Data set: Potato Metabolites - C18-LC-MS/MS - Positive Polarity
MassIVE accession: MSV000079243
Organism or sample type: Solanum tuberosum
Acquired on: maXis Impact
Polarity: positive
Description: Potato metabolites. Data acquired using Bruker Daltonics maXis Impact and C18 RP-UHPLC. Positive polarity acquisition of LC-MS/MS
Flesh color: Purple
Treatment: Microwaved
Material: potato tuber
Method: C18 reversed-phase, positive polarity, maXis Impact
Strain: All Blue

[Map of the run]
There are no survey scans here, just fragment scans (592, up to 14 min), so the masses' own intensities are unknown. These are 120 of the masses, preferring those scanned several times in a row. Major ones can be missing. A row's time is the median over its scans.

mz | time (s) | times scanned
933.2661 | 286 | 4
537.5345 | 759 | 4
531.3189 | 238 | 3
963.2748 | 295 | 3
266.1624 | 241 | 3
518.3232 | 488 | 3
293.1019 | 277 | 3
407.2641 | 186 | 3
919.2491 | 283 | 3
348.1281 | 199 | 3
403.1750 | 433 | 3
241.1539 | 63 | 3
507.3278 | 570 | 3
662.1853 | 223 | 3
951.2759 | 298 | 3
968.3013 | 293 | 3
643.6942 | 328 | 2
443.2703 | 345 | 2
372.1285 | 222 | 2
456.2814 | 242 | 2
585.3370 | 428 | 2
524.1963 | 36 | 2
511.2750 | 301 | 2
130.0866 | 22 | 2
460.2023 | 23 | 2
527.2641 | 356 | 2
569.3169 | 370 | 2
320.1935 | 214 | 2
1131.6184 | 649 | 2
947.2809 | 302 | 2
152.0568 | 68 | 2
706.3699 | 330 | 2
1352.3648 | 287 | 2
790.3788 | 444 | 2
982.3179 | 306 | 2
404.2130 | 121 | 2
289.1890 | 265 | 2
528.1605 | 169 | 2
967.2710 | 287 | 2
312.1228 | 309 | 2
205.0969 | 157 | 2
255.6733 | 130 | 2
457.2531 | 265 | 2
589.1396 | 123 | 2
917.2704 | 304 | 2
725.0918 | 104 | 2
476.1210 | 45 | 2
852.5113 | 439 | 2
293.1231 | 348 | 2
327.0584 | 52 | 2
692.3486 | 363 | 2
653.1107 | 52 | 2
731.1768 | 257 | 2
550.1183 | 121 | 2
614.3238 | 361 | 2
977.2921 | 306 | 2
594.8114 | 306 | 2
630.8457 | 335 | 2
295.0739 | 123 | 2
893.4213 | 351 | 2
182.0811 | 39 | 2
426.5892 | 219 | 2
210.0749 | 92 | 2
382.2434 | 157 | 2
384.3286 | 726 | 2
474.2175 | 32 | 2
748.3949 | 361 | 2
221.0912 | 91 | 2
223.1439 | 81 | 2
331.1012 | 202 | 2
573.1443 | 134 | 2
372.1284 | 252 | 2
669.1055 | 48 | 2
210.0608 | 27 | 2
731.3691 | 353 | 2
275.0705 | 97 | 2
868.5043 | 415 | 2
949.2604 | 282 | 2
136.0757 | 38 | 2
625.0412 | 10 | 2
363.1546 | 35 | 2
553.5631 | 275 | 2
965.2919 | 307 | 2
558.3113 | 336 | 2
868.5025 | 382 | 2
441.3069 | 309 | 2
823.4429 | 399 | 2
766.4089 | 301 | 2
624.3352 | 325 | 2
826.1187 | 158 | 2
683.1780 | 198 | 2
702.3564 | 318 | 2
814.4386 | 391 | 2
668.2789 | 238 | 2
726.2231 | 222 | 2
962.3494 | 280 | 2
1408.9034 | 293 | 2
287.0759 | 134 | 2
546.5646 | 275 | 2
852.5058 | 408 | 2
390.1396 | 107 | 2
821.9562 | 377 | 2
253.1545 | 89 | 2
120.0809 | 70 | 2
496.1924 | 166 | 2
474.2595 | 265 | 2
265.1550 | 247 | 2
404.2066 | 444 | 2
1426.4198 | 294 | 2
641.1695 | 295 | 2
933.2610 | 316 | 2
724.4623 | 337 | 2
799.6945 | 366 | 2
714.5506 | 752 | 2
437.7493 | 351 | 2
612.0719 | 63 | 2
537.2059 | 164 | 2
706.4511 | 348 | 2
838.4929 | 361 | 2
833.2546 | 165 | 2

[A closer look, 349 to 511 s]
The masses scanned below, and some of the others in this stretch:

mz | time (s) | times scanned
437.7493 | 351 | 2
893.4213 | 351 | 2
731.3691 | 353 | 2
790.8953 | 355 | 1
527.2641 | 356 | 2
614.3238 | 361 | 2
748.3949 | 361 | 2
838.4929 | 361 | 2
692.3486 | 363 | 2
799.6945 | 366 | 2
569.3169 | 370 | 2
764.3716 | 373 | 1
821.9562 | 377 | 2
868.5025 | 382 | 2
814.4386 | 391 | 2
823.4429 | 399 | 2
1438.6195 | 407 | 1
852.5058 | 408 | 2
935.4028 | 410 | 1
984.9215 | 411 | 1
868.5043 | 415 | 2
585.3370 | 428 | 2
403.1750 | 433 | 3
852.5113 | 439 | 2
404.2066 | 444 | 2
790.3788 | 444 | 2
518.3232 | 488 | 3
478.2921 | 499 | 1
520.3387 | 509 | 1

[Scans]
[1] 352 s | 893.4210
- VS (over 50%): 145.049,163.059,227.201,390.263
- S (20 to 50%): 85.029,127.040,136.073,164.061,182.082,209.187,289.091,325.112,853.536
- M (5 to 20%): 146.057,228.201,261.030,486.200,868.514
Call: Ion formula probably C42H69O18S+. (p = 0.53).
Fragment ions:
- m/z 85.029 C4H5O2+
- m/z 145.049 C6H9O4+
- m/z 163.059 C6H11O5+
- m/z 227.201 C14H27O2+

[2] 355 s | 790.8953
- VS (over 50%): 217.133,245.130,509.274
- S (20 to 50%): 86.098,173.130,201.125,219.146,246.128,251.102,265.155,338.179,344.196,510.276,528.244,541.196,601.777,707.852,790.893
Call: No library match. No formula scored well.

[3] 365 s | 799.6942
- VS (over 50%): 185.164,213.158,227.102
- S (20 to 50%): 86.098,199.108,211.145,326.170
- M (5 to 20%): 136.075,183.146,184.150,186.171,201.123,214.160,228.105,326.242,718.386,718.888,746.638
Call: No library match. No formula scored well.

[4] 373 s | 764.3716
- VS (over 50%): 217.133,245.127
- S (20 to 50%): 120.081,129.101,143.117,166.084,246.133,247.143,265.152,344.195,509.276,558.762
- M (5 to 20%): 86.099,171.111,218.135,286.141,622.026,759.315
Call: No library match. No formula scored well. By mass alone: 120.081 C8H10N+.

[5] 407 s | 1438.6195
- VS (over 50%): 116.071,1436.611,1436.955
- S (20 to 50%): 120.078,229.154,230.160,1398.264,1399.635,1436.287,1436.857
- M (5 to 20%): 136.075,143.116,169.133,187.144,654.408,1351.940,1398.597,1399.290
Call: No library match. No formula scored well. By mass alone: 116.071 C5H10NO2+.

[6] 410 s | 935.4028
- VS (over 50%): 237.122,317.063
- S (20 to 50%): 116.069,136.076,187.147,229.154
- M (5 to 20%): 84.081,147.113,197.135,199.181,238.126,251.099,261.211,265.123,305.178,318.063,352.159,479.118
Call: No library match. No formula scored well. By mass alone: 116.069 C5H10NO2+, 84.081 C5H10N+.

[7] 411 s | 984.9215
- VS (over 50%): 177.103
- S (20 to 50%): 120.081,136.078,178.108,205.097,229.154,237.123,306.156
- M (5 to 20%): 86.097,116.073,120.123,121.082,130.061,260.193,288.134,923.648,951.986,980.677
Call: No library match. No formula scored well. By mass alone: 120.081 C8H10N+, 86.097 C5H12N+.

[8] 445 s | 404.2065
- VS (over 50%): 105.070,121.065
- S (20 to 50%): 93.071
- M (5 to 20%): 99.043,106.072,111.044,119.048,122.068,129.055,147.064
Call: Likely formula C22H26O6 ([M+NH4]+, ion C22H30NO6+). (p = 0.93).
Fragment ions:
- m/z 105.070 C8H9+
- m/z 111.044 C6H7O2+
- m/z 121.065 C8H9O+
- m/z 129.055 C6H9O3+
Structure candidates for C22H26O6 [M+NH4]+, most likely first:
- Cc1ccc(C2OC3COC(c4ccc(C)cc4)OC3C(C(O)CO)O2)cc1, p=0.47
- Cc1ccc(C2OCC(C(O)C(O)C3COC(c4ccc(C)cc4)O3)O2)cc1, p=0.09
- Cc1ccccc1C1OC2COC(c3ccccc3C)OC2C(C(O)CO)O1, p=0.04
- Cc1ccc(C2OCC(C3OC(c4ccc(C)cc4)OC3C(O)CO)O2)cc1, p=0.03
- something else, p=0.37

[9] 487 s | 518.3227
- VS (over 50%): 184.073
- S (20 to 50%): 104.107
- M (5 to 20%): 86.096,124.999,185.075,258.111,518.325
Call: LPC 18:3, C26H48NO7P, [M+H]+; lysophosphatidylcholine by its class-specific fragments.
Fragment ions:
- m/z 86.096 C5H12N+
- m/z 104.107 C5H14NO+
- m/z 124.999 C2H6O4P+
- m/z 184.073 C5H15NO4P+
- m/z 518.325 precursor

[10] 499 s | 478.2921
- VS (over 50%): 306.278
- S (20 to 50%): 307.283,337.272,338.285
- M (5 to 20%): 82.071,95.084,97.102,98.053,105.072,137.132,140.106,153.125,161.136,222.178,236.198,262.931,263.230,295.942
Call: [M+H]+ of LPE 18:2, C23H44NO7P (rule-based lipid annotation).
Fragment ions:
- m/z 137.132 C10H17+
- m/z 140.106 C8H14NO+
- m/z 306.278 C20H36NO+
- m/z 337.272 C21H37O3+

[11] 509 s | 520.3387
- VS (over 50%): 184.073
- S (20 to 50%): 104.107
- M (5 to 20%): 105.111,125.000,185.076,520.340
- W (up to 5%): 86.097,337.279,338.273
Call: lysophosphatidylcholine; LPC 18:2; C26H50NO7P; [M+H]+.
Fragment ions:
- m/z 86.097 C5H12N+
- m/z 104.107 C5H14NO+
- m/z 125.000 C2H6O4P+
- m/z 184.073 C5H15NO4P+
- m/z 520.340 precursor

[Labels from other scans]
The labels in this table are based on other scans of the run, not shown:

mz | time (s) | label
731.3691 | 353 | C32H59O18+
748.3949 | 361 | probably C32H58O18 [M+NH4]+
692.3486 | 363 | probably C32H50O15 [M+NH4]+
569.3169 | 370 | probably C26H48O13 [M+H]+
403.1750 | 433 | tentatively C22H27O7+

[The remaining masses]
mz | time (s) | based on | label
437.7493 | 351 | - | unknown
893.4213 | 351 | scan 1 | tentatively C42H69O18S+
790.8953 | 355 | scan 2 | unknown
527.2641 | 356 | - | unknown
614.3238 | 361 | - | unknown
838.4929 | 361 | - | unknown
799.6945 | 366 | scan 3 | unknown
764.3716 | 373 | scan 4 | unknown
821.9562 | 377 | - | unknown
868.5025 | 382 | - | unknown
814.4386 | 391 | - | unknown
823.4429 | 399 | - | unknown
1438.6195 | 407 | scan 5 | unknown
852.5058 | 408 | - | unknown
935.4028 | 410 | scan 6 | unknown
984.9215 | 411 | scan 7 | unknown
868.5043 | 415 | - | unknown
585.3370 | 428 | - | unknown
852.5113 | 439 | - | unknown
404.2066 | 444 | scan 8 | probably C22H26O6 [M+NH4]+
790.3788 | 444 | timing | probably [2M+NH4]+ of the molecule that gives 404.2066 (C22H26O6)
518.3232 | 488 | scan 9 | LPC 18:3, C26H48NO7P [M+H]+
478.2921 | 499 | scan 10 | LPE 18:2, C23H44NO7P [M+H]+
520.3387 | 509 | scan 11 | LPC 18:2, C26H50NO7P [M+H]+

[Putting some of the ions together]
- At 444 s, 2 masses probably come from one molecule, C22H26O6: 404.2066 [M+NH4]+ and 790.3788 [2M+NH4]+.